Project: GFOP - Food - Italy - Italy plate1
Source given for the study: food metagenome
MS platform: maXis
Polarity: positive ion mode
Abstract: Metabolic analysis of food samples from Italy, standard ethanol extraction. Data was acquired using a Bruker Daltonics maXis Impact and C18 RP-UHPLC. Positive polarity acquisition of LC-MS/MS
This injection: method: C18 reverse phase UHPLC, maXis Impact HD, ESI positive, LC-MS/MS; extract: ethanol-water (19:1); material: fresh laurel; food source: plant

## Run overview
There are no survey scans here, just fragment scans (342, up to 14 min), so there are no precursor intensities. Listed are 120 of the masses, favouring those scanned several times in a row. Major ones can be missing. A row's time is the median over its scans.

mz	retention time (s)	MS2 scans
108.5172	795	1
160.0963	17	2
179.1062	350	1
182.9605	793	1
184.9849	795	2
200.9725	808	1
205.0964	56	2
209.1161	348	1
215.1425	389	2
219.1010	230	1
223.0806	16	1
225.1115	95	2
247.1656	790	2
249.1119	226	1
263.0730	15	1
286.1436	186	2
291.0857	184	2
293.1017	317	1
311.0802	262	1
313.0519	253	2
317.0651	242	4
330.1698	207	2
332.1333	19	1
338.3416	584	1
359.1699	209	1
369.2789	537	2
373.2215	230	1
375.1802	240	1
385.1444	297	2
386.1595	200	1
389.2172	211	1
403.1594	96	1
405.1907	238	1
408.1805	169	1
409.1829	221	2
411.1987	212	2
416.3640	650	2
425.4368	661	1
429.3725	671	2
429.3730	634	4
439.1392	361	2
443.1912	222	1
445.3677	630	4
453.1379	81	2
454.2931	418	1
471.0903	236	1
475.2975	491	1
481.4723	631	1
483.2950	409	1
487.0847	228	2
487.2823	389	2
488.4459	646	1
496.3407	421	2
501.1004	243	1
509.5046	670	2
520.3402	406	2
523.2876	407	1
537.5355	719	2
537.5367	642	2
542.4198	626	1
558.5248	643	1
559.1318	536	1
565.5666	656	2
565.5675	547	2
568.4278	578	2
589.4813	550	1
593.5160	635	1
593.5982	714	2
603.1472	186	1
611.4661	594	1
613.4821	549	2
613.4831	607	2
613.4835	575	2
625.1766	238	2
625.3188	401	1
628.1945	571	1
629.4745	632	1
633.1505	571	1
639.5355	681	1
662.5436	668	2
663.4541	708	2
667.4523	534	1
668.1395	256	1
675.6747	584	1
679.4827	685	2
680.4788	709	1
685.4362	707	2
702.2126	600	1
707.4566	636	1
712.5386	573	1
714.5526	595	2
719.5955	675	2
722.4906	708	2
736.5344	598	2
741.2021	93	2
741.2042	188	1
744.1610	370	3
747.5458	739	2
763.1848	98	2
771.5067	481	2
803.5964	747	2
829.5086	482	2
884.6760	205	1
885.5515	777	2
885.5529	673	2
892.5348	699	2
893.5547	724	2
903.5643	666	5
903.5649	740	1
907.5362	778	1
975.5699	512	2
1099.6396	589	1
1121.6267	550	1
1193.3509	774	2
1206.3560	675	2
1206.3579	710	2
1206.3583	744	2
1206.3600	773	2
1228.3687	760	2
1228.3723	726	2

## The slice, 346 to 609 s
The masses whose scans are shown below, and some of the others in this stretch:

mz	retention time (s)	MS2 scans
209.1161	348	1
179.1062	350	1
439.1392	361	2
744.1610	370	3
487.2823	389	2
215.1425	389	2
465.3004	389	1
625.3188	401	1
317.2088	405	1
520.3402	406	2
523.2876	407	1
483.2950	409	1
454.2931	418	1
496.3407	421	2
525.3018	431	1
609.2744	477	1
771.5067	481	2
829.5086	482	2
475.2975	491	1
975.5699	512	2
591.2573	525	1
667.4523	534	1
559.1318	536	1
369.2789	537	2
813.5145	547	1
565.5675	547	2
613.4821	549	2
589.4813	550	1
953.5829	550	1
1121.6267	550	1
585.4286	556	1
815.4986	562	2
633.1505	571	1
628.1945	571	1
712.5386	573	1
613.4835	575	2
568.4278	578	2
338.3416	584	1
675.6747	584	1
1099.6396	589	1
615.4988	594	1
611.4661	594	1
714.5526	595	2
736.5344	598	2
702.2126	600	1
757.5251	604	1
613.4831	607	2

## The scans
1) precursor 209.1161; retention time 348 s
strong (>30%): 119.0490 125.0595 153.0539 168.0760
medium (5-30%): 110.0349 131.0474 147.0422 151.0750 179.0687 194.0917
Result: Ion formula C12H17O3+; adduct and structure open. Likely class: Phenol ethers.
Fragment ions: 110.0349: C6H6O2+•; 119.0490: C8H7O+ (loss of C4H10O2); 125.0595: C7H9O2+ (loss of C5H8O); 151.0750: C9H11O2+ (loss of C3H6O); 153.0539: C8H9O3+ (loss of C4H8); 179.0687: C10H11O3+ (loss of C2H6); 194.0917: C11H14O3+•

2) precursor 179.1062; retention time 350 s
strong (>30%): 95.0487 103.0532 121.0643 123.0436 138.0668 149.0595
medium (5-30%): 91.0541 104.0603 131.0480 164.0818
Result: Likely formula C11H14O2 ([M+H]+, ion C11H15O2+).
Fragment ions: 91.0541: C7H7+ (loss of C4H8O2); 95.0487: C6H7O+ (loss of C5H8O); 103.0532: C8H7+ (loss of C3H8O2); 121.0643: C8H9O+ (loss of C3H6O); 123.0436: C7H7O2+ (loss of C4H8); 131.0480: C9H7O+; 138.0668: C8H10O2+•; 149.0595: C9H9O2+ (loss of C2H6); 164.0818: C10H12O2+•
Possible structures for C11H14O2 [M+H]+ (probability): Methyl eugenol, C=CCc1ccc(OC)c(OC)c1: 0.51; none of these: 0.49

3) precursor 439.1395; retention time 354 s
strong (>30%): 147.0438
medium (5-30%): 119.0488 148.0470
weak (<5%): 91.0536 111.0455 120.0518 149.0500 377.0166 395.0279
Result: Ion formula C24H23O8+; adduct and structure open. Likely class: Cinnamic acids and derivatives.
Fragment ions: 119.0488: C8H7O+; 147.0438: C9H7O2+

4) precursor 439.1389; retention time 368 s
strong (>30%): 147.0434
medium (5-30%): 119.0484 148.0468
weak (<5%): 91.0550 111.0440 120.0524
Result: Ion formula C24H23O8+; adduct and structure open. Likely class: Cinnamic acids and derivatives.
Fragment ions: 119.0484: C8H7O+; 147.0434: C9H7O2+

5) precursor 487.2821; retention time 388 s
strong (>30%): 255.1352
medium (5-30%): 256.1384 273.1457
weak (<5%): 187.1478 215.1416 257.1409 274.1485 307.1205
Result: Ion formula probably C30H40NaO4+.

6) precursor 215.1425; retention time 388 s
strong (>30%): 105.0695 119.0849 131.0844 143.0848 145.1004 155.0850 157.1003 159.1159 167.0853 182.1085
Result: Ion formula C15H19O+; adduct and structure open. Likely class: Prenol lipids.
Fragment ions: 105.0695: C8H9+ (loss of C7H10O); 119.0849: C9H11+ (loss of C6H8O); 131.0844: C10H11+ (loss of C5H8O); 143.0848: C11H11+ (loss of C4H8O); 145.1004: C11H13+ (loss of C4H6O); 155.0850: C12H11+ (loss of C3H8O); 157.1003: C12H13+ (loss of C3H6O); 159.1159: C12H15+ (loss of C3H4O); 167.0853: C13H11+; 182.1085: C14H14+•

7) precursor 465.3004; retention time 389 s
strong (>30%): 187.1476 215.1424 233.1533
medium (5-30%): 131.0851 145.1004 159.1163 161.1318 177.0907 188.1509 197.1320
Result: Ion formula C30H41O4+; adduct and structure open.
Fragment ions: 131.0851: C10H11+; 145.1004: C11H13+; 159.1163: C12H15+; 161.1318: C12H17+; 177.0907: C11H13O2+; 187.1476: C14H19+; 197.1320: C15H17+; 215.1424: C15H19O+; 233.1533: C15H21O2+

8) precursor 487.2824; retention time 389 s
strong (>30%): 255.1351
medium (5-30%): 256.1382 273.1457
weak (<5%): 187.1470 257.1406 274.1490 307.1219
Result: Ion formula probably C30H40NaO4+.
Fragment ions: 255.1351: C15H20NaO2+

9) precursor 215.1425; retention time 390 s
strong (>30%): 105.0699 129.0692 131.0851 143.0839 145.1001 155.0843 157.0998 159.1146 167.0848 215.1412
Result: Ion formula C15H19O+; adduct and structure open. Likely class: Prenol lipids.
Fragment ions: 105.0699: C8H9+ (loss of C7H10O); 129.0692: C10H9+ (loss of C5H10O); 131.0851: C10H11+ (loss of C5H8O); 143.0839: C11H11+ (loss of C4H8O); 145.1001: C11H13+ (loss of C4H6O); 155.0843: C12H11+ (loss of C3H8O); 157.0998: C12H13+ (loss of C3H6O); 167.0848: C13H11+; 215.1412: C15H19O+ precursor

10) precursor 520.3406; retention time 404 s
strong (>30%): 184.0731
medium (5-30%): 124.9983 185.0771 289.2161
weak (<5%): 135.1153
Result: Likely the lipid LPC 18:2 (C26H50NO7P, [M+H]+).
Fragment ions: 124.9983: C2H6O4P+; 184.0731: C5H15NO4P+

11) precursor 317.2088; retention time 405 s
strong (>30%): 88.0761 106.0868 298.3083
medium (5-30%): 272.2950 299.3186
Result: Ion formula probably C20H29O3+. A better scan would help confirm this.

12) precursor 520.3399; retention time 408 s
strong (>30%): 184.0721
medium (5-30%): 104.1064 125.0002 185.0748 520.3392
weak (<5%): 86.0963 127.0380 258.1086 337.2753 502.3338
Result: [M+H]+ of LPC 18:2, C26H50NO7P (rule-based lipid annotation).
Fragment ions: 104.1064: C5H14NO+; 125.0002: C2H6O4P+; 184.0721: C5H15NO4P+; 520.3392: C26H51NO7P+ precursor

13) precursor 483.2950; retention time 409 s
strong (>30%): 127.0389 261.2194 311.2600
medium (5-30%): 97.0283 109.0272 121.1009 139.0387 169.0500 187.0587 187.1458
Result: Small ions: 127.0389 C6H7O3+, 121.1009 C9H13+.

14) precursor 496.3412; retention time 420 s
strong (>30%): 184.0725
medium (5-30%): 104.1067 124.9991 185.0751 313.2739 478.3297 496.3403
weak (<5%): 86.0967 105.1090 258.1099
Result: [M+H]+ of LPC 16:0, C24H50NO7P (rule-based lipid annotation). The spectrum gives chain length, not branching or attachment site.
Fragment ions: 104.1067: C5H14NO+; 124.9991: C2H6O4P+; 184.0725: C5H15NO4P+; 313.2739: C19H37O3+ (loss of C5H14NO4P); 478.3297: C24H49NO6P+ (loss of H2O); 496.3403: C24H51NO7P+ precursor

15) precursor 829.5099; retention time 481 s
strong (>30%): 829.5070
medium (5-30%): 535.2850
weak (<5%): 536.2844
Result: Ion formula probably C45H74NaO12+. Likely class: Fatty Acyls.

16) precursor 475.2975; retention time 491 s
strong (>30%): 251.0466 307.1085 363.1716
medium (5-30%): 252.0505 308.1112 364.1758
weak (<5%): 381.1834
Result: Likely formula C28H43O4P ([M+H]+, ion C28H44O4P+). Likely class: Organic phosphoric acids and derivatives.
Fragment ions: 307.1085: C16H20O4P+ (loss of C12H24); 363.1716: C20H28O4P+ (loss of C8H16)

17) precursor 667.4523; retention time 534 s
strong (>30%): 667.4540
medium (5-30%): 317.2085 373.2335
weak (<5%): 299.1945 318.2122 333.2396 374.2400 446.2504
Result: Likely formula C39H64O7 ([M+Na]+, ion C39H64NaO7+).
Fragment ions: 374.2400: C21H35NaO4+•; 667.4540: C39H64NaO7+ precursor
Possible structures for C39H64O7 [M+Na]+ (probability): DG(9D3/9D3/0:0), CCCc1oc(CCCCCCCCC(=O)OCC(CO)OC(=O)CCCCCCCCc2oc(CCC)c(C)c2C)c(C)c1C: 0.42; none of these: 0.58

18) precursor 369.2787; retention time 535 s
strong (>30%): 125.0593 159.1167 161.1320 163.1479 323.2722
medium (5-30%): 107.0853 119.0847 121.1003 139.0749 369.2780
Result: Ion formula C25H37O2+; adduct and structure open. Likely class: Prenol lipids.
Fragment ions: 107.0853: C8H11+; 119.0847: C9H11+; 121.1003: C9H13+; 125.0593: C7H9O2+; 139.0749: C8H11O2+; 159.1167: C12H15+; 161.1320: C12H17+; 163.1479: C12H19+; 323.2722: C24H35+ (loss of CH2O2); 369.2780: C25H37O2+ precursor

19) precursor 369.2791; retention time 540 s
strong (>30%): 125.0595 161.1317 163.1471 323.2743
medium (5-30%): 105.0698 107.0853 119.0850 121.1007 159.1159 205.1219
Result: Ion formula C25H37O2+; adduct and structure open. Likely class: Prenol lipids.
Fragment ions: 105.0698: C8H9+; 107.0853: C8H11+; 119.0850: C9H11+; 121.1007: C9H13+; 125.0595: C7H9O2+; 159.1159: C12H15+; 161.1317: C12H17+; 163.1471: C12H19+; 205.1219: C13H17O2+ (loss of C12H20)

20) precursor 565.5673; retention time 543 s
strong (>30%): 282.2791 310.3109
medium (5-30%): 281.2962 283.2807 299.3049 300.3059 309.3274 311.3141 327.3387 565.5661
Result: Ion formula probably C36H73N2O2+. A better scan would help confirm this.
Fragment ions: 282.2791: C18H36NO+; 299.3049: C18H39N2O+; 310.3109: C20H40NO+; 565.5661: C36H73N2O2+ precursor
Possible structures for C36H72N2O2 [M+H]+ (probability): N-[2-(hexadecanoylamino)ethyl]octadecanamide, CCCCCCCCCCCCCCCCCC(=O)NCCNC(=O)CCCCCCCCCCCCCCC: 0.10; N-[4-(hexadecanoylamino)butyl]hexadecanamide, CCCCCCCCCCCCCCCC(=O)NCCCCNC(=O)CCCCCCCCCCCCCCC: 0.07; none of these: 0.83

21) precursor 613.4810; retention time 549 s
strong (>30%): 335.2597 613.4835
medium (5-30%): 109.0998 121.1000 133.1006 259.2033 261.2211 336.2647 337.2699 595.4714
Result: Ion formula C39H65O5+; adduct and structure open. Likely class: Glycerolipids.
Fragment ions: 109.0998: C8H13+; 121.1000: C9H13+; 133.1006: C10H13+; 259.2033: C18H27O+; 261.2211: C18H29O+; 595.4714: C39H63O4+ (loss of H2O); 613.4835: C39H65O5+ precursor

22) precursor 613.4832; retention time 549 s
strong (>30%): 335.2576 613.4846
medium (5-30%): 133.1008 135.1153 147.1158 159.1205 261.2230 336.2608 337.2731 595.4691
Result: Likely formula C39H64O5 ([M+H]+, ion C39H65O5+). Likely class: Glycerolipids.
Fragment ions: 133.1008: C10H13+; 135.1153: C10H15+; 147.1158: C11H15+; 335.2576: C21H35O3+; 337.2731: C21H37O3+; 595.4691: C39H63O4+ (loss of H2O); 613.4846: C39H65O5+ precursor

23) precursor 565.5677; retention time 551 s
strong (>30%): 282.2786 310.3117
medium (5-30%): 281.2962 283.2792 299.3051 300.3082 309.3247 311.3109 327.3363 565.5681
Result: Ion formula probably C36H73N2O2+. A better scan would help confirm this.

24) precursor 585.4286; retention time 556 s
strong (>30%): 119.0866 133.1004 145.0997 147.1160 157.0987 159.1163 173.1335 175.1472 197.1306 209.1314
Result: Likely formula C40H56O3 ([M+H]+, ion C40H57O3+). Likely class: Prenol lipids.
Fragment ions: 133.1004: C10H13+; 145.0997: C11H13+; 147.1160: C11H15+; 159.1163: C12H15+; 175.1472: C13H19+; 197.1306: C15H17+; 209.1314: C16H17+
Possible structures for C40H56O3 [M+H]+ (probability): Antheraxanthin, CC(C=CC=C(C)C=CC1=C(C)CC(O)CC1(C)C)=CC=CC=C(C)C=CC=C(C)C=CC12OC1(C)CC(O)CC2(C)C: 0.24; capsanthin, CC(C=CC=C(C)C=CC(=O)C1(C)CC(O)CC1(C)C)=CC=CC=C(C)C=CC=C(C)C=CC1=C(C)CC(O)CC1(C)C: 0.21; CC(=O)CCCC(C)(C)C(=O)C=CC(C)=CC=CC(C)=CC=CC=C(C)C=CC=C(C)C=CC12OC1(C)CCCC2(C)C: 0.04; none of these: 0.51

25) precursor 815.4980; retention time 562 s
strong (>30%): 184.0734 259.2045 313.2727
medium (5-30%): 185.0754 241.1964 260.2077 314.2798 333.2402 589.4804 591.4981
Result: Unassigned.

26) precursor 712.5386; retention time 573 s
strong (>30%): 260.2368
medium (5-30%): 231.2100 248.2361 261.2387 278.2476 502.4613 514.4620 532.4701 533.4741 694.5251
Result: A weak lead: HexCer 34:3;O3, C40H73NO9, [M+H]+.
Fragment ions: 231.2100: C17H27+; 248.2361: C17H30N+; 260.2368: C18H30N+; 278.2476: C18H32NO+; 502.4613: C33H60NO2+; 514.4620: C34H60NO2+ (loss of C6H14O7); 532.4701: C34H62NO3+ (loss of C6H12O6); 694.5251: C40H72NO8+ (loss of H2O)

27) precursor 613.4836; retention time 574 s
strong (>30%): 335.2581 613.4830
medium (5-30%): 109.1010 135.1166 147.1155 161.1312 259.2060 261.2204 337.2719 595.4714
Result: Likely formula C39H64O5 ([M+H]+, ion C39H65O5+). Likely class: Glycerolipids.
Fragment ions: 109.1010: C8H13+; 135.1166: C10H15+; 147.1155: C11H15+; 161.1312: C12H17+; 259.2060: C18H27O+; 261.2204: C18H29O+; 335.2581: C21H35O3+; 337.2719: C21H37O3+; 595.4714: C39H63O4+ (loss of H2O); 613.4830: C39H65O5+ precursor

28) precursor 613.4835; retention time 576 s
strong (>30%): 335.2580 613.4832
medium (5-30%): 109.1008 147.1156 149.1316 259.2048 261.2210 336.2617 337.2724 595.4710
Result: Ion formula C39H65O5+; adduct and structure open. Likely class: Glycerolipids.
Fragment ions: 109.1008: C8H13+; 147.1156: C11H15+; 149.1316: C11H17+; 259.2048: C18H27O+; 261.2210: C18H29O+; 335.2580: C21H35O3+; 337.2724: C21H37O3+; 595.4710: C39H63O4+ (loss of H2O); 613.4832: C39H65O5+ precursor

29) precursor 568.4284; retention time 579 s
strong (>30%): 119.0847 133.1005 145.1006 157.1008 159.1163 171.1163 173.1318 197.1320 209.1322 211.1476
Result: Small ions: 173.1318 C13H17+, 171.1163 C13H15+, 159.1163 C12H15+, 157.1008 C12H13+, 145.1006 C11H13+, 133.1005 C10H13+, 119.0847 C9H11+.

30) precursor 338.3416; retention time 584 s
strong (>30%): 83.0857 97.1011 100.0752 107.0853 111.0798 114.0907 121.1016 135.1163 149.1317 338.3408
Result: Ion formula C22H44NO+; adduct and structure open. Likely class: Fatty Acyls.
Fragment ions: 83.0857: C6H11+; 97.1011: C7H13+; 100.0752: C5H10NO+; 107.0853: C8H11+; 111.0798: C7H11O+; 114.0907: C6H12NO+; 121.1016: C9H13+; 135.1163: C10H15+; 149.1317: C11H17+; 338.3408: C22H44NO+ precursor

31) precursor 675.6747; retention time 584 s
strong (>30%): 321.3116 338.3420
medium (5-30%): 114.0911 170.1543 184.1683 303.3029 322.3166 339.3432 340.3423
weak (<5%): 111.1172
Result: Ion formula C44H87N2O2+; adduct and structure open. Likely class: Fatty Acyls.
Fragment ions: 111.1172: C8H15+; 114.0911: C6H12NO+; 170.1543: C10H20NO+; 184.1683: C11H22NO+; 303.3029: C22H39+; 338.3420: C22H44NO+

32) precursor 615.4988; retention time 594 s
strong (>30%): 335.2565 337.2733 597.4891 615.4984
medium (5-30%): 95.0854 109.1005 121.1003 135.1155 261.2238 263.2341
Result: Ion formula probably C39H67O5+.
Fragment ions: 95.0854: C7H11+; 109.1005: C8H13+; 121.1003: C9H13+; 135.1155: C10H15+; 263.2341: C18H31O+; 335.2565: C21H35O3+; 337.2733: C21H37O3+; 597.4891: C39H65O4+ (loss of H2O); 615.4984: C39H67O5+ precursor

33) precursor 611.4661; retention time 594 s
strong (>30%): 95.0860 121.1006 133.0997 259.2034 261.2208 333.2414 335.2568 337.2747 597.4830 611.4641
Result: Ion formula C39H63O5+; adduct and structure open.
Fragment ions: 95.0860: C7H11+; 121.1006: C9H13+; 133.0997: C10H13+; 259.2034: C18H27O+; 261.2208: C18H29O+; 333.2414: C21H33O3+; 335.2568: C21H35O3+; 611.4641: C39H63O5+ precursor

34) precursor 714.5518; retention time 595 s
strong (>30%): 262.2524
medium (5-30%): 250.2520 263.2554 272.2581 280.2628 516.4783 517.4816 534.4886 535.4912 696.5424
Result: A weak lead: HexCer 34:2;O3, C40H75NO9, [M+H]+.
Fragment ions: 250.2520: C17H32N+; 262.2524: C18H32N+; 272.2581: C16H34NO2+; 280.2628: C18H34NO+; 516.4783: C34H62NO2+ (loss of C6H14O7); 534.4886: C34H64NO3+ (loss of C6H12O6); 696.5424: C40H74NO8+ (loss of H2O)

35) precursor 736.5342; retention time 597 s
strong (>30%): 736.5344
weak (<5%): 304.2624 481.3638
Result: Elutes with scan 34, and together they fit one molecule, C40H75NO9, as [M+H]+ there and [M+Na]+ here. A weak lead: HexCer 34:2;O3, C40H75NO9, [M+Na]+. This ion alone may not settle the call.
Fragment ions: 304.2624: C20H34NO+; 736.5344: C40H75NNaO9+ precursor

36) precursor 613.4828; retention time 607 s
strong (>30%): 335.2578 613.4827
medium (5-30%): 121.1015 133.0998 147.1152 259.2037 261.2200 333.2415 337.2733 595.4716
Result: Likely formula C39H64O5 ([M+H]+, ion C39H65O5+). Likely class: Glycerolipids.
Fragment ions: 121.1015: C9H13+; 133.0998: C10H13+; 147.1152: C11H15+; 259.2037: C18H27O+; 261.2200: C18H29O+; 333.2415: C21H33O3+; 335.2578: C21H35O3+; 337.2733: C21H37O3+; 595.4716: C39H63O4+ (loss of H2O); 613.4827: C39H65O5+ precursor

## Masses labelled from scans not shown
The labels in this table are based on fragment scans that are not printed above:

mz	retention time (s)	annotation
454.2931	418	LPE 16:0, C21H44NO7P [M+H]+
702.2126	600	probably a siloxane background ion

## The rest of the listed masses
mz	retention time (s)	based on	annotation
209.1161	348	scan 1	C12H17O3+
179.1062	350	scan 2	probably C11H14O2 [M+H]+
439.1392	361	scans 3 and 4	C24H23O8+
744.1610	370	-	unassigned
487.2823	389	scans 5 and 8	tentatively C30H40NaO4+
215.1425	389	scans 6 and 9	C15H19O+
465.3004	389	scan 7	C30H41O4+
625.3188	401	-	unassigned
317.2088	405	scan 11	tentatively C20H29O3+
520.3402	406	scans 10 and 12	likely LPC 18:2, C26H50NO7P [M+H]+
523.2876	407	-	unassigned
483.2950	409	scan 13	unassigned
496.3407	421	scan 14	LPC 16:0, C24H50NO7P [M+H]+
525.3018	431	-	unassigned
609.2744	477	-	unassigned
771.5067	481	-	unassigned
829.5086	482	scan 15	tentatively C45H74NaO12+
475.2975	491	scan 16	probably C28H43O4P [M+H]+
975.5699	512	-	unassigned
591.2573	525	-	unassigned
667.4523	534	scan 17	probably C39H64O7 [M+Na]+
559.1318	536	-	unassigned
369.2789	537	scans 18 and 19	C25H37O2+
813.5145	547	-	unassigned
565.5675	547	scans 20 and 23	tentatively C36H73N2O2+
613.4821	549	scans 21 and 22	probably C39H64O5 [M+H]+
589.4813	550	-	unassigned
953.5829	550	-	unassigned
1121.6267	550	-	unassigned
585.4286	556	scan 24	probably C40H56O3 [M+H]+
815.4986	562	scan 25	unassigned
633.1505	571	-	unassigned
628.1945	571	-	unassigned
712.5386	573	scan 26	tentatively HexCer 34:3;O3, C40H73NO9 [M+H]+
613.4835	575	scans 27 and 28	probably C39H64O5 [M+H]+
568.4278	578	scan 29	unassigned
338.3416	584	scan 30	C22H44NO+
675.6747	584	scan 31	C44H87N2O2+
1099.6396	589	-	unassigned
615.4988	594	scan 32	tentatively C39H67O5+
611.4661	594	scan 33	C39H63O5+
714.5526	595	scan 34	tentatively HexCer 34:2;O3, C40H75NO9 [M+H]+
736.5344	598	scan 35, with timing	probably [M+Na]+ of the molecule that gives 714.5526 (tentatively HexCer 34:2;O3)
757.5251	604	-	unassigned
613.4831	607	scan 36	probably C39H64O5 [M+H]+

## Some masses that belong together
- At 595 s, 2 masses probably come from one molecule, tentatively HexCer 34:2;O3 (C40H75NO9): 714.5526 [M+H]+ and 736.5344 [M+Na]+.